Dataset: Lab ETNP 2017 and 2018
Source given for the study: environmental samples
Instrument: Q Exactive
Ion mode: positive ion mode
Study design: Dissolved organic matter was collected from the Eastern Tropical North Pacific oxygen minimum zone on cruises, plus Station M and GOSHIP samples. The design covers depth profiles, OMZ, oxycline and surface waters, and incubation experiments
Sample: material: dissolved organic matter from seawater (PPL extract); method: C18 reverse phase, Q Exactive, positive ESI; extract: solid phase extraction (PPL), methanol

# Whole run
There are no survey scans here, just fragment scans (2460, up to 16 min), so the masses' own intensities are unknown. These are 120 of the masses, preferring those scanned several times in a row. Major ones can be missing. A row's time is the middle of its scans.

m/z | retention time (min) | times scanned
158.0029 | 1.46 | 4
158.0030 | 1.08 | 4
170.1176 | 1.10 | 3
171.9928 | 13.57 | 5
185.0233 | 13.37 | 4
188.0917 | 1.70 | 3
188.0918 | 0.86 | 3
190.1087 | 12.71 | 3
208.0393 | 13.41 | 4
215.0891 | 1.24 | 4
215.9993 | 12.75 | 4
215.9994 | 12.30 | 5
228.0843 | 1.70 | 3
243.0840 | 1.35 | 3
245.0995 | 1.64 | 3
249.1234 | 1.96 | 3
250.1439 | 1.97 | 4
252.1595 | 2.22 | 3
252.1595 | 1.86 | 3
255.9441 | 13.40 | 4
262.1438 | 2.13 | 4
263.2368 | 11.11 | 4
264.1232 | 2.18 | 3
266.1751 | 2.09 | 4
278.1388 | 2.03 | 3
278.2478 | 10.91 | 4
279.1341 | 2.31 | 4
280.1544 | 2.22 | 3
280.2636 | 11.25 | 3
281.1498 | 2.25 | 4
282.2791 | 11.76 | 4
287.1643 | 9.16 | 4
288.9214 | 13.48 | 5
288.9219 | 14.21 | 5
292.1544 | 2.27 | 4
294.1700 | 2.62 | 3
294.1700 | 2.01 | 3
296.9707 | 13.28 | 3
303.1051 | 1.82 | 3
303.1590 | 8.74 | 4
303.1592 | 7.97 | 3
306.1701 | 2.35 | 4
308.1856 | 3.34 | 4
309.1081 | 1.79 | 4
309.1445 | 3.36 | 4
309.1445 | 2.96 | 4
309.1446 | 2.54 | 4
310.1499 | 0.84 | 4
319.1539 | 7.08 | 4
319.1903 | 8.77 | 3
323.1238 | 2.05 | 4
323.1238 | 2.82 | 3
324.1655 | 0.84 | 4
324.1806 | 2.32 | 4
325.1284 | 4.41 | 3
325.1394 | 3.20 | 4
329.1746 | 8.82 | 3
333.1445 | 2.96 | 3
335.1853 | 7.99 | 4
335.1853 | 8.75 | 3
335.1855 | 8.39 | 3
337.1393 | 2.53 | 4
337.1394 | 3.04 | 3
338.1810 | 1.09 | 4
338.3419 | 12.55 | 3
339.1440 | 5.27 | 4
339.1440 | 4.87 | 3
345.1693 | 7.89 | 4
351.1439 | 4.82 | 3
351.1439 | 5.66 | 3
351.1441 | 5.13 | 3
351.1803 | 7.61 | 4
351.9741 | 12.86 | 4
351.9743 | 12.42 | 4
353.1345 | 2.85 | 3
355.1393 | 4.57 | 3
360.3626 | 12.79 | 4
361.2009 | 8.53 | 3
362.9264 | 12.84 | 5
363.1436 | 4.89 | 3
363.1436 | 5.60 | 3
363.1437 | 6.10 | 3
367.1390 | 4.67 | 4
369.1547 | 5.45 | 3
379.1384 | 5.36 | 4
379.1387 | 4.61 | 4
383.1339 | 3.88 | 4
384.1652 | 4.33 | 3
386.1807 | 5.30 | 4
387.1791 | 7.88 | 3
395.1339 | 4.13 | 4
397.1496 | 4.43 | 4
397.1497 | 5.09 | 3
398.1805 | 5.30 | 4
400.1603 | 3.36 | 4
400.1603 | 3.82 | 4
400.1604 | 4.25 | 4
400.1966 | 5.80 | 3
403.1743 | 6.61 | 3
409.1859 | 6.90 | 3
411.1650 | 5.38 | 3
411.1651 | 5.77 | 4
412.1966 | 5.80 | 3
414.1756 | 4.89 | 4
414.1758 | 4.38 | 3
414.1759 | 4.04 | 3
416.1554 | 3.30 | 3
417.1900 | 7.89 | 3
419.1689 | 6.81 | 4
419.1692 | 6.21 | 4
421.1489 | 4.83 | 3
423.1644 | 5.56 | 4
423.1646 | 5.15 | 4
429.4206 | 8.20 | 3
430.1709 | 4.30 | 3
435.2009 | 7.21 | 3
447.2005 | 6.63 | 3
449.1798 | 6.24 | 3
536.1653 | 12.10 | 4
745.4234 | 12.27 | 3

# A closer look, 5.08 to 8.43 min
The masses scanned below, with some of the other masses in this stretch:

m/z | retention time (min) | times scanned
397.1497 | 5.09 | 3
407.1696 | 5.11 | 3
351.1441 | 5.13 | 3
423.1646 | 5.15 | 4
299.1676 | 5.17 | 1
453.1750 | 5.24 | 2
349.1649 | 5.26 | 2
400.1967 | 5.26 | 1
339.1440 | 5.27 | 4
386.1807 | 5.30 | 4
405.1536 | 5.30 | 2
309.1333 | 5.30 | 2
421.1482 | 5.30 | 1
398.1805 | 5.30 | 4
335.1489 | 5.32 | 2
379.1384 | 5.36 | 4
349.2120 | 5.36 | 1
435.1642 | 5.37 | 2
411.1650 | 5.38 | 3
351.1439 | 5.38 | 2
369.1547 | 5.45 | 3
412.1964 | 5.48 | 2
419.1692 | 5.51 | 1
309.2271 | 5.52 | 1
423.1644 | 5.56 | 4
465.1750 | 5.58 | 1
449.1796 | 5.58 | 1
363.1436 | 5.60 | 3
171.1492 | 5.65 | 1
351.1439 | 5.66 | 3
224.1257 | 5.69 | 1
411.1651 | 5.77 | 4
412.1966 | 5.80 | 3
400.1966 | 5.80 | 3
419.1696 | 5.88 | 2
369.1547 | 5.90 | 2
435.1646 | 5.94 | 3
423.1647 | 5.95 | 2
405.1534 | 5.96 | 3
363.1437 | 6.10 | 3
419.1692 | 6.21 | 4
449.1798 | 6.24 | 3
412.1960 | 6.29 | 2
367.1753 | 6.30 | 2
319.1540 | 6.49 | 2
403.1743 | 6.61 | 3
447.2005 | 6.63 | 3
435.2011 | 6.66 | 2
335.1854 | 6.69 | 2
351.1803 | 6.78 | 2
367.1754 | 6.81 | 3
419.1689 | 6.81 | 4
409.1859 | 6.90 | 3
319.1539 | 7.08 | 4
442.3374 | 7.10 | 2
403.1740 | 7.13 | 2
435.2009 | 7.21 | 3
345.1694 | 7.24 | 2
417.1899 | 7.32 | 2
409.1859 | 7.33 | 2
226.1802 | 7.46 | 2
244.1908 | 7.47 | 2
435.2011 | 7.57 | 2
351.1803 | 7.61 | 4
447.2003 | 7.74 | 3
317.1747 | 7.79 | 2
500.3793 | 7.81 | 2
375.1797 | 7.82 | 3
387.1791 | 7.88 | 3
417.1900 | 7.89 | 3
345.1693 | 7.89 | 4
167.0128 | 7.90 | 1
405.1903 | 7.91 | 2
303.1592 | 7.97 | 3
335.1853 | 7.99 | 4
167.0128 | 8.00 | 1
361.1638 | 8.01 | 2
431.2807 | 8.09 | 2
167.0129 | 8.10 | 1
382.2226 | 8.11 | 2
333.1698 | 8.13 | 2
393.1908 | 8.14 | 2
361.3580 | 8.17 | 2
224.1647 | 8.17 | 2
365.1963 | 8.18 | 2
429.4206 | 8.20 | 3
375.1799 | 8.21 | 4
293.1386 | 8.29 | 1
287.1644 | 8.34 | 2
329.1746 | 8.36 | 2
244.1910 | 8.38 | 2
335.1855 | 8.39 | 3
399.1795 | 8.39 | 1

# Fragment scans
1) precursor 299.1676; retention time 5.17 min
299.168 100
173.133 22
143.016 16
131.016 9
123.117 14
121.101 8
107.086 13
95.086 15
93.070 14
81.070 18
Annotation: Ion formula probably C16H27O3S+.
Fragment ions: m/z 299.168 C16H27O3S+ precursor; m/z 173.133 C13H17+; m/z 143.016 C6H7O2S+ (loss of C10H20O); m/z 131.016 C5H7O2S+ (loss of C11H20O); m/z 123.117 C9H15+ (loss of C7H12O3S); m/z 121.101 C9H13+ (loss of C7H14O3S); m/z 107.086 C8H11+ (loss of C8H16O3S); m/z 95.086 C7H11+; m/z 93.070 C7H9+; m/z 81.070 C6H9+

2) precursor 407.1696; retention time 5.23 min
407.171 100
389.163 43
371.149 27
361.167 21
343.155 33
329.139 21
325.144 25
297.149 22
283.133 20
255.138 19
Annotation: Ion C21H27O8+, likely [M+H]+ of C21H26O8; structure open.
Fragment ions: m/z 407.171 C21H27O8+ precursor; m/z 371.149 C21H23O6+ (loss of 2 H2O); m/z 343.155 C20H23O5+ (loss of CH2O2 + H2O); m/z 329.139 C19H21O5+ (loss of C2H6O3); m/z 325.144 C20H21O4+; m/z 297.149 C19H21O3+ (loss of C2H6O5); m/z 283.133 C18H19O3+ (loss of C3H8O5); m/z 255.138 C17H19O2+ (loss of C4H8O6)

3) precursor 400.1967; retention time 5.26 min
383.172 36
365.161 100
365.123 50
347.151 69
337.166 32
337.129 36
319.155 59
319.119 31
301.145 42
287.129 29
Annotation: Ion C19H30NO8+, likely [M+NH4]+ of C19H26O8; structure open.

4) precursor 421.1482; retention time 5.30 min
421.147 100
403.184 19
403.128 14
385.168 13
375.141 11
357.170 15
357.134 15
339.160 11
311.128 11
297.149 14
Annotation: The ion is C21H25O9+.
Fragment ions: m/z 421.147 C21H25O9+ precursor; m/z 357.134 C20H21O6+ (loss of CH2O2 + H2O); m/z 311.128 C19H19O4+ (loss of C2H6O5); m/z 297.149 C19H21O3+ (loss of C2H4O6)

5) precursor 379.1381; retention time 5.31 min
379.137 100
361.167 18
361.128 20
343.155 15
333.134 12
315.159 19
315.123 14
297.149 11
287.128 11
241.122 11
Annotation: Ion formula probably C19H23O8+.
Fragment ions: m/z 379.137 C19H23O8+ precursor; m/z 361.128 C19H21O7+ (loss of H2O); m/z 333.134 C18H21O6+ (loss of CH2O2); m/z 315.123 C18H19O5+ (loss of CH2O2 + H2O); m/z 287.128 C17H19O4+ (loss of C2H4O4); m/z 241.122 C16H17O2+ (loss of C3H6O6)

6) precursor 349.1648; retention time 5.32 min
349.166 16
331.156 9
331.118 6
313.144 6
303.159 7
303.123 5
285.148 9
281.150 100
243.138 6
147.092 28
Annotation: Ion C19H25O6+, likely [M+H]+ of C19H24O6; structure open. Much of the strong signal is not assigned to this ion.

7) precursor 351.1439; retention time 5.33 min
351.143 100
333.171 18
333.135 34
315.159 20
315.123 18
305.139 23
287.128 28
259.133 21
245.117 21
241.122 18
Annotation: Ion C18H23O7+, likely [M+H]+ of C18H22O7; structure open.
Fragment ions: m/z 351.143 C18H23O7+ precursor; m/z 315.123 C18H19O5+ (loss of 2 H2O); m/z 305.139 C17H21O5+ (loss of CH2O2); m/z 287.128 C17H19O4+ (loss of CH2O2 + H2O); m/z 259.133 C16H19O3+ (loss of C2H4O4); m/z 245.117 C15H17O3+ (loss of C3H6O4); m/z 241.122 C16H17O2+ (loss of C2H6O5)

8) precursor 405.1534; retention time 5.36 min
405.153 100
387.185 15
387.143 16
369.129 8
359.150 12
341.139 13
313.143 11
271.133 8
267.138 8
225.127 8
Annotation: Comes out with scan 3, and together they fit one molecule, C19H26O8, as [M+NH4]+ there and [M+Na]+ here. Without that clue: Ion formula probably C21H25O8+. This scan alone may not settle the call.
Fragment ions: m/z 405.153 C21H25O8+ precursor; m/z 387.143 C21H23O7+ (loss of H2O); m/z 341.139 C20H21O5+ (loss of CH2O2 + H2O); m/z 313.143 C19H21O4+ (loss of C2H4O4); m/z 271.133 C17H19O3+ (loss of C4H6O5); m/z 267.138 C18H19O2+ (loss of C3H6O6); m/z 225.127 C16H17O+ (loss of C5H8O7)

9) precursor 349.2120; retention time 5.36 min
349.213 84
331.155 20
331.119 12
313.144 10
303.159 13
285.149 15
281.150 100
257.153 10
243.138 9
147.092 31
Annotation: Ion formula probably C19H29N2O4+.
Fragment ions: m/z 349.213 C19H29N2O4+ precursor; m/z 303.159 C18H23O4+ (loss of CH6N2); m/z 285.149 C18H21O3+; m/z 281.150 C14H21N2O4+ (loss of C5H8); m/z 257.153 C17H21O2+ (loss of C2H8N2O2); m/z 243.138 C16H19O2+ (loss of C3H10N2O2); m/z 147.092 C9H11N2+

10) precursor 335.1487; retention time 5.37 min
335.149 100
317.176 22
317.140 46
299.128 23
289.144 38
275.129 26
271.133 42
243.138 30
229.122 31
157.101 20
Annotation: Ion C18H23O6+, likely [M+H]+ of C18H22O6; structure open.
Fragment ions: m/z 335.149 C18H23O6+ precursor; m/z 299.128 C18H19O4+ (loss of 2 H2O); m/z 289.144 C17H21O4+ (loss of CH2O2); m/z 275.129 C16H19O4+ (loss of C2H4O2); m/z 271.133 C17H19O3+ (loss of CH2O2 + H2O); m/z 243.138 C16H19O2+ (loss of C2H4O4); m/z 229.122 C15H17O2+ (loss of C3H6O4); m/z 157.101 C12H13+ (loss of C6H10O6)

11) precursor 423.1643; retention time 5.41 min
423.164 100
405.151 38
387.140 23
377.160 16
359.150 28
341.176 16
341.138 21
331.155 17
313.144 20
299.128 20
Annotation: Ion C21H27O9+, likely [M+H]+ of C21H26O9; structure open.
Fragment ions: m/z 423.164 C21H27O9+ precursor; m/z 377.160 C20H25O7+ (loss of CH2O2); m/z 359.150 C20H23O6+ (loss of CH2O2 + H2O); m/z 341.138 C20H21O5+; m/z 331.155 C19H23O5+ (loss of C2H4O4); m/z 313.144 C19H21O4+ (loss of C2H6O5); m/z 299.128 C18H19O4+ (loss of C3H8O5)

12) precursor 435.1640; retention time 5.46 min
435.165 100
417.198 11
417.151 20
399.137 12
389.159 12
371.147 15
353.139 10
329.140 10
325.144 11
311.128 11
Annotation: Ion formula probably C22H27O9+.
Fragment ions: m/z 435.165 C22H27O9+ precursor; m/z 389.159 C21H25O7+ (loss of CH2O2); m/z 353.139 C21H21O5+; m/z 325.144 C20H21O4+ (loss of C2H6O5); m/z 311.128 C19H19O4+ (loss of C3H8O5)

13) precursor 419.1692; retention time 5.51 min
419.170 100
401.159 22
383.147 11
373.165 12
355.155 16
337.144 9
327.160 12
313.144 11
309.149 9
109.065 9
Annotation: Ion formula probably C22H27O8+.
Fragment ions: m/z 419.170 C22H27O8+ precursor; m/z 401.159 C22H25O7+ (loss of H2O); m/z 373.165 C21H25O6+ (loss of CH2O2); m/z 355.155 C21H23O5+ (loss of CH2O2 + H2O); m/z 337.144 C21H21O4+; m/z 327.160 C20H23O4+ (loss of C2H4O4); m/z 313.144 C19H21O4+ (loss of C3H6O4); m/z 309.149 C20H21O3+ (loss of C2H6O5); m/z 109.065 C7H9O+

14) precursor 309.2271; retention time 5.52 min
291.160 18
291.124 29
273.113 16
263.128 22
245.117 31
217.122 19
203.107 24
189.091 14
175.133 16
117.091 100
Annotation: Ion C15H33O6+, likely [M+H]+ of C15H32O6; structure open. Much of the strong signal is not assigned to this ion.

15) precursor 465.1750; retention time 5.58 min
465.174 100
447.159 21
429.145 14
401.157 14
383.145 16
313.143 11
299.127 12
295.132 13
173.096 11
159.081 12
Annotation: Ion formula probably C23H29O10+.
Fragment ions: m/z 465.174 C23H29O10+ precursor; m/z 313.143 C19H21O4+ (loss of C4H8O6); m/z 299.127 C18H19O4+ (loss of C5H10O6); m/z 295.132 C19H19O3+ (loss of C4H10O7); m/z 173.096 C12H13O+; m/z 159.081 C11H11O+

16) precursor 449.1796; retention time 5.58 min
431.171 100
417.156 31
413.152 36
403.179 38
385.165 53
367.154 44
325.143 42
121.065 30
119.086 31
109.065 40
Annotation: Losses from the precursor: CH2O2 + H2O to 385.165. Candidate ion formulas, none certain: C23H29O9+, score 0.70. If right, neutral C23H28O9, [M+H]+. Assuming C23H29O9+: assigned product ions: 431.171 C23H27O8+, 385.165 C22H25O6+, 367.154 C22H23O5+, 325.143 C20H21O4+, 121.065 C8H9O+, 119.086 C9H11+, 109.065 C7H9O+.

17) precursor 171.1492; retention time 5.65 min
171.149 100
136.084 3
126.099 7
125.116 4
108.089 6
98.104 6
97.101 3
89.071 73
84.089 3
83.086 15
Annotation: Ion C9H19N2O+, likely [M+H]+ of C9H18N2O; structure open.
Fragment ions: m/z 171.149 C9H19N2O+ precursor; m/z 89.071 C3H9N2O+ (loss of C6H10); m/z 83.086 C6H11+ (loss of C3H8N2O)
Chance of each structure for C9H18N2O [M+H]+: 0.07 2-amino-N-cyclohexylpropanamide, CC(N)C(=O)NC1CCCCC1; 0.04 2-(methylamino)-N-(1-methylcyclopentyl)acetamide, CNCC(=O)NC1(C)CCCC1; 0.04 1-Cyclohexyl-3-ethylurea, CCNC(=O)NC1CCCCC1; 0.85 other

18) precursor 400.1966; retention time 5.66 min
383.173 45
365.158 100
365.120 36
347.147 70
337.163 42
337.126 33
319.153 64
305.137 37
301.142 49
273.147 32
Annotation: The ion is C19H30NO8+. This scan alone may not settle the call.

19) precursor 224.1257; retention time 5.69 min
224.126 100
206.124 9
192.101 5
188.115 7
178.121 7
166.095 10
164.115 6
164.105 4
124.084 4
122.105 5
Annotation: The ion is C10H19NNaO3+. This ion alone may not settle the call.

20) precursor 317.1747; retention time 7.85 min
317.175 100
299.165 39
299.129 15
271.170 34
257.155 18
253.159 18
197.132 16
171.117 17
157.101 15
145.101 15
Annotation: Ion C19H25O4+, likely [M+H]+ of C19H24O4; structure open.
Fragment ions: m/z 317.175 C19H25O4+ precursor; m/z 299.165 C19H23O3+ (loss of H2O); m/z 271.170 C18H23O2+ (loss of CH2O2); m/z 253.159 C18H21O+ (loss of CH2O2 + H2O); m/z 197.132 C15H17+ (loss of C4H8O4); m/z 171.117 C13H15+ (loss of C6H10O4); m/z 157.101 C12H13+ (loss of C7H12O4); m/z 145.101 C11H13+ (loss of C8H12O4)

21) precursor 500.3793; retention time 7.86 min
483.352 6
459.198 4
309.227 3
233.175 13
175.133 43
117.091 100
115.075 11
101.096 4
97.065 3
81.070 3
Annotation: Likely PPG (8), CC(O)COC(C)COC(C)COC(C)COC(C)COC(C)COC(C)COC(C)CO (C24H50O9, [M+NH4]+).
Fragment ions: m/z 483.352 C24H51O9+ (loss of NH3); m/z 233.175 C12H25O4+; m/z 175.133 C9H19O3+; m/z 117.091 C6H13O2+; m/z 115.075 C6H11O2+; m/z 101.096 C6H13O+
Chance of each structure for C24H50O9 [M+NH4]+: 0.75 PPG (8), CC(O)COC(C)COC(C)COC(C)COC(C)COC(C)COC(C)COC(C)CO; 0.05 OCCCOCCCOCCCOCCCOCCCOCCCOCCCOCCCO; 0.04 CC(O)COC(C)COC(C)COC(C)COCC(C)OCC(C)OCC(C)OCC(C)O; 0.16 other

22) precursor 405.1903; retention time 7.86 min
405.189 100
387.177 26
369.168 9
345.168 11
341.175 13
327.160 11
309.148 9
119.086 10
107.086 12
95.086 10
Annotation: Ion C22H29O7+, likely [M+H]+ of C22H28O7; structure open.
Fragment ions: m/z 405.189 C22H29O7+ precursor; m/z 341.175 C21H25O4+ (loss of CH2O2 + H2O); m/z 327.160 C20H23O4+ (loss of C2H6O3); m/z 309.148 C20H21O3+; m/z 119.086 C9H11+; m/z 107.086 C8H11+; m/z 95.086 C7H11+

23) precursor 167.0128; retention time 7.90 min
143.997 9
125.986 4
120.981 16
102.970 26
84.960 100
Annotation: Reads as inorganic or metal-containing ion.

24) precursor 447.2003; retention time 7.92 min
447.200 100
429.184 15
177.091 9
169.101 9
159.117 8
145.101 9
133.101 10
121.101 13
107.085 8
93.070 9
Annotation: The ion is C24H31O8+. This scan alone may not settle the call.
Fragment ions: m/z 447.200 C24H31O8+ precursor; m/z 177.091 C11H13O2+; m/z 169.101 C13H13+; m/z 159.117 C12H15+; m/z 145.101 C11H13+; m/z 133.101 C10H13+; m/z 121.101 C9H13+; m/z 107.085 C8H11+; m/z 93.070 C7H9+

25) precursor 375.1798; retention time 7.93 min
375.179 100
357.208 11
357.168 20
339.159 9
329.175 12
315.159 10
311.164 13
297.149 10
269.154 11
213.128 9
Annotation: The ion is C21H27O6+.
Fragment ions: m/z 375.179 C21H27O6+ precursor; m/z 339.159 C21H23O4+ (loss of 2 H2O); m/z 329.175 C20H25O4+ (loss of CH2O2); m/z 315.159 C19H23O4+ (loss of C2H4O2); m/z 311.164 C20H23O3+ (loss of CH2O2 + H2O); m/z 297.149 C19H21O3+ (loss of C2H6O3); m/z 269.154 C18H21O2+ (loss of C3H6O4); m/z 213.128 C15H17O+ (loss of C6H10O5)

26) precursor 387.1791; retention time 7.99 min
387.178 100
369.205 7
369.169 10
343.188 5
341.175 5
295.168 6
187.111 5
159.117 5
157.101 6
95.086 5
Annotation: Ion formula probably C22H27O6+. This scan alone may not settle the call.
Fragment ions: m/z 387.178 C22H27O6+ precursor; m/z 369.169 C22H25O5+ (loss of H2O); m/z 341.175 C21H25O4+ (loss of CH2O2); m/z 295.168 C20H23O2+ (loss of C2H4O4); m/z 187.111 C13H15O+; m/z 159.117 C12H15+; m/z 157.101 C12H13+; m/z 95.086 C7H11+

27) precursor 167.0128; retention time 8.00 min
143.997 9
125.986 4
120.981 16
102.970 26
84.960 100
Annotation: Reads as inorganic or metal-containing ion.

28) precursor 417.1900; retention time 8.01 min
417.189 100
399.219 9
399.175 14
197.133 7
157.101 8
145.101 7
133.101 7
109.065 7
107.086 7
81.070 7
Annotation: The ion is C23H29O7+. This scan alone may not settle the call.
Fragment ions: m/z 417.189 C23H29O7+ precursor; m/z 197.133 C15H17+; m/z 157.101 C12H13+; m/z 145.101 C11H13+; m/z 133.101 C10H13+; m/z 109.065 C7H9O+; m/z 107.086 C8H11+; m/z 81.070 C6H9+

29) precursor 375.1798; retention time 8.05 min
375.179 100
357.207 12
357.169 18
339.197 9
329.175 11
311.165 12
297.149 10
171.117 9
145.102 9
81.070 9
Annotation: The ion is C21H27O6+.
Fragment ions: m/z 375.179 C21H27O6+ precursor; m/z 329.175 C20H25O4+ (loss of CH2O2); m/z 311.165 C20H23O3+ (loss of CH2O2 + H2O); m/z 297.149 C19H21O3+ (loss of C2H6O3); m/z 171.117 C13H15+; m/z 145.102 C11H13+; m/z 81.070 C6H9+

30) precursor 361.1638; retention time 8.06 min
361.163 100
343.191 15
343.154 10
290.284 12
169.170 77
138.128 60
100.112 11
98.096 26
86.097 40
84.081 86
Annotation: Losses from the precursor: H2O to 343.154. By mass alone: 169.170 C10H21N2+, 138.128 C9H16N+, 100.112 C6H14N+, 98.096 C6H12N+, 86.097 C5H12N+, 84.081 C5H10N+. Candidate ion formulas, none certain: C12H29N2O8S+, score 0.21.

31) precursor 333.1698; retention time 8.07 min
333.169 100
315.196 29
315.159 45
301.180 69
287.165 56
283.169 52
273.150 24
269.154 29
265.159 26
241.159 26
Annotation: The ion is C19H25O5+.
Fragment ions: m/z 333.169 C19H25O5+ precursor; m/z 315.159 C19H23O4+ (loss of H2O); m/z 287.165 C18H23O3+ (loss of CH2O2); m/z 269.154 C18H21O2+ (loss of CH2O2 + H2O); m/z 241.159 C17H21O+ (loss of C2H4O4)

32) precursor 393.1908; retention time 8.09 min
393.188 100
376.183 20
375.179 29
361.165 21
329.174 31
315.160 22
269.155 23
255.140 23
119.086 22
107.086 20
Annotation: Ion C21H29O7+, likely [M+H]+ of C21H28O7; structure open.
Fragment ions: m/z 393.188 C21H29O7+ precursor; m/z 361.165 C20H25O6+ (loss of CH4O); m/z 329.174 C20H25O4+ (loss of CH2O2 + H2O); m/z 315.160 C19H23O4+ (loss of C2H6O3); m/z 269.155 C18H21O2+ (loss of C3H8O5); m/z 119.086 C9H11+; m/z 107.086 C8H11+

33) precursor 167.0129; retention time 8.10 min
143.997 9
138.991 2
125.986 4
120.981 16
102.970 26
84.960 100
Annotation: Reads as inorganic or metal-containing ion.

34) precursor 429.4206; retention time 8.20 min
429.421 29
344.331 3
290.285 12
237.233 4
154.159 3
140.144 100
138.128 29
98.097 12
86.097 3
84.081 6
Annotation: Tentatively CC(C)=CCNCCCCN(CC=C(C)C)CC1C(C)=CCC2C(C)(C)CCCC12C or a related isomer (C29H52N2, [M+H]+).
Fragment ions: m/z 429.421 C29H53N2+ precursor; m/z 290.285 C20H36N+ (loss of C9H17N); m/z 237.233 C15H29N2+ (loss of C14H24); m/z 140.144 C9H18N+; m/z 138.128 C9H16N+; m/z 98.097 C6H12N+; m/z 84.081 C5H10N+
Chance of each structure for C29H52N2 [M+H]+: 0.43 CC(C)=CCNCCCCN(CC=C(C)C)CC1C(C)=CCC2C(C)(C)CCCC12C; 0.57 other

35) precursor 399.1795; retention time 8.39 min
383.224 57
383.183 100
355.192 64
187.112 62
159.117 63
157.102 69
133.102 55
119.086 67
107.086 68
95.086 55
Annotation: Ion formula probably C23H27O6+. Possibly formed in the source.
Fragment ions: m/z 187.112 C13H15O+; m/z 159.117 C12H15+; m/z 157.102 C12H13+; m/z 133.102 C10H13+; m/z 119.086 C9H11+; m/z 107.086 C8H11+; m/z 95.086 C7H11+

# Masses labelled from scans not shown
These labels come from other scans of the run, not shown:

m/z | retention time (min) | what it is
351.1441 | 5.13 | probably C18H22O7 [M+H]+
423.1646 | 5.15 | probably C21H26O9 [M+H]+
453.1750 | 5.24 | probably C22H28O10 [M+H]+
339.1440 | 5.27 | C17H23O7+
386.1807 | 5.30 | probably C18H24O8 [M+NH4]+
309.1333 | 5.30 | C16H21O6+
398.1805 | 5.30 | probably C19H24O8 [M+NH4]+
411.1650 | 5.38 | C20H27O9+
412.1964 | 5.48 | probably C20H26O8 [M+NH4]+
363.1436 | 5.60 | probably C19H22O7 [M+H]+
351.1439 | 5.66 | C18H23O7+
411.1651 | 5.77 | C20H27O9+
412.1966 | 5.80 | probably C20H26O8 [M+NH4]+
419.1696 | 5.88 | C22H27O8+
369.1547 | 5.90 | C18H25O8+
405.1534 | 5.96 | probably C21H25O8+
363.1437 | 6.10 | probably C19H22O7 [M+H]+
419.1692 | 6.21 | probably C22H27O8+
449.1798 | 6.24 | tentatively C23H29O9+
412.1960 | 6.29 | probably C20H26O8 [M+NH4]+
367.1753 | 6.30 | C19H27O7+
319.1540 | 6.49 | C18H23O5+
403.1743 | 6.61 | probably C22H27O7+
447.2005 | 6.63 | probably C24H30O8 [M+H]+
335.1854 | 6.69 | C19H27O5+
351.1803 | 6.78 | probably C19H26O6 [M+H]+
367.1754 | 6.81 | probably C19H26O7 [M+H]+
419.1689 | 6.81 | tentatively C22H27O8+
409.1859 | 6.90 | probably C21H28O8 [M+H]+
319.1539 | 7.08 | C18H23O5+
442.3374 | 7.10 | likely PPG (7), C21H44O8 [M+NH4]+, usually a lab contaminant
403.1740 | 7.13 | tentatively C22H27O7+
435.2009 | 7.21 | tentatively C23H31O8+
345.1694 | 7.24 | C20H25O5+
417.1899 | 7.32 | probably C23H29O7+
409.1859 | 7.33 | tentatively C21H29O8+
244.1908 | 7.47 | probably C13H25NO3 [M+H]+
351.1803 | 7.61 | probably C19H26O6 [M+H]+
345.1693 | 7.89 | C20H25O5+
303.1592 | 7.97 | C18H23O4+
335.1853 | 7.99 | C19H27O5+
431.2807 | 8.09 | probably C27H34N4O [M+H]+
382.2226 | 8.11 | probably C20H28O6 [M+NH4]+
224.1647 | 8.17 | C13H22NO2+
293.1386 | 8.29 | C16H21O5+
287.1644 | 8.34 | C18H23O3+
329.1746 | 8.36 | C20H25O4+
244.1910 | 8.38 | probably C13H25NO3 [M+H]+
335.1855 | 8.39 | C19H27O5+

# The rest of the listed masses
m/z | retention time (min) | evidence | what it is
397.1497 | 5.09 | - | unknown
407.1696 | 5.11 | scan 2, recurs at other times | probably C21H26O8 [M+H]+ (perhaps background, or a peak's tail)
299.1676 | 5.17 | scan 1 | tentatively C16H27O3S+
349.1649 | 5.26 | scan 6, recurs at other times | probably C19H24O6 [M+H]+ (the spectrum may be mixed) (perhaps background, or a peak's tail)
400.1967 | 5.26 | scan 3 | probably C19H26O8 [M+NH4]+
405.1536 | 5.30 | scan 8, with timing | tentatively C21H25O8+, though it may just be [M+Na]+ of the molecule that gives 400.1967 (C19H26O8)
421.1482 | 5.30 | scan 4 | C21H25O9+
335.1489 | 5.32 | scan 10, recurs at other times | probably C18H22O6 [M+H]+ (perhaps background, or a peak's tail)
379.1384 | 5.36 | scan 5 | tentatively C19H23O8+
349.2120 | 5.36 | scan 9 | tentatively C19H29N2O4+
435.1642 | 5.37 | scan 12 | tentatively C22H27O9+
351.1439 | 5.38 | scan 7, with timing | probably [M+H-H2O]+ of the molecule that gives 386.1807 (C18H24O8)
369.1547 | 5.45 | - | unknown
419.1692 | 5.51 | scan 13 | tentatively C22H27O8+
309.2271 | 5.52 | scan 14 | probably C15H32O6 [M+H]+ (the spectrum may be mixed)
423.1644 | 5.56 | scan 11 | probably C21H26O9 [M+H]+
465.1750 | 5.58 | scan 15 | tentatively C23H29O10+
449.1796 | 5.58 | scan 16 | unknown
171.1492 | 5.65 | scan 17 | probably C9H18N2O [M+H]+
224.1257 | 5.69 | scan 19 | probably C10H19NNaO3+
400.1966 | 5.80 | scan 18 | probably C19H30NO8+
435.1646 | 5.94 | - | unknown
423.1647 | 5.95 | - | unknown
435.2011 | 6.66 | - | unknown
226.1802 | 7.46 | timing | probably [M+H-H2O]+ of the molecule that gives 244.1908 (C13H25NO3)
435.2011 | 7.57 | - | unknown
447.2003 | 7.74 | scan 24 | probably C24H31O8+
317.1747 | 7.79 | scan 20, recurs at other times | probably C19H24O4 [M+H]+ (perhaps background, or a peak's tail)
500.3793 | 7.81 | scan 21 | likely PPG (8), C24H50O9 [M+NH4]+, usually a lab contaminant
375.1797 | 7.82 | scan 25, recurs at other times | C21H27O6+ (perhaps background, or a peak's tail)
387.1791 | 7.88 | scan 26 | tentatively C22H27O6+
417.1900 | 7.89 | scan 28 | probably C23H29O7+
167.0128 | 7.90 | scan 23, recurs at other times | probably an inorganic or metal-containing ion (perhaps background, or a peak's tail)
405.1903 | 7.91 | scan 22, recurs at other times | probably C22H28O7 [M+H]+ (perhaps background, or a peak's tail)
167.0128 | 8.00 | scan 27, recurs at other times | probably an inorganic or metal-containing ion (perhaps background, or a peak's tail)
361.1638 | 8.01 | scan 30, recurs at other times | unknown (perhaps background, or a peak's tail)
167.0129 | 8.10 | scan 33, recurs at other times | probably an inorganic or metal-containing ion (perhaps background, or a peak's tail)
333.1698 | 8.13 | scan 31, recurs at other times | C19H25O5+ (perhaps background, or a peak's tail)
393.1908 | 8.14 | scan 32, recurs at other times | probably C21H28O7 [M+H]+ (perhaps background, or a peak's tail)
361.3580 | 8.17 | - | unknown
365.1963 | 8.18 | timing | probably [M+H]+ of the molecule that gives 382.2226 (C20H28O6)
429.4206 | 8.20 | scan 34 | tentatively CC(C)=CCNCCCCN(CC=C(C)C)CC1C(C)=CCC2C(C)(C)CCCC12C or an isomer, C29H52N2 [M+H]+
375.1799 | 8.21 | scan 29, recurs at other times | C21H27O6+ (perhaps background, or a peak's tail)
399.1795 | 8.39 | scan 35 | tentatively C23H27O6+

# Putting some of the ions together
- At 5.30 min, 2 masses probably come from one molecule, C18H24O8: 386.1807 [M+NH4]+ and 351.1439 [M+H-H2O]+.
- At 7.47 min, 2 masses probably come from one molecule, C13H25NO3: 244.1908 [M+H]+ and 226.1802 [M+H-H2O]+.
- At 8.11 min, 2 masses probably come from one molecule, C20H28O6: 382.2226 [M+NH4]+ and 365.1963 [M+H]+.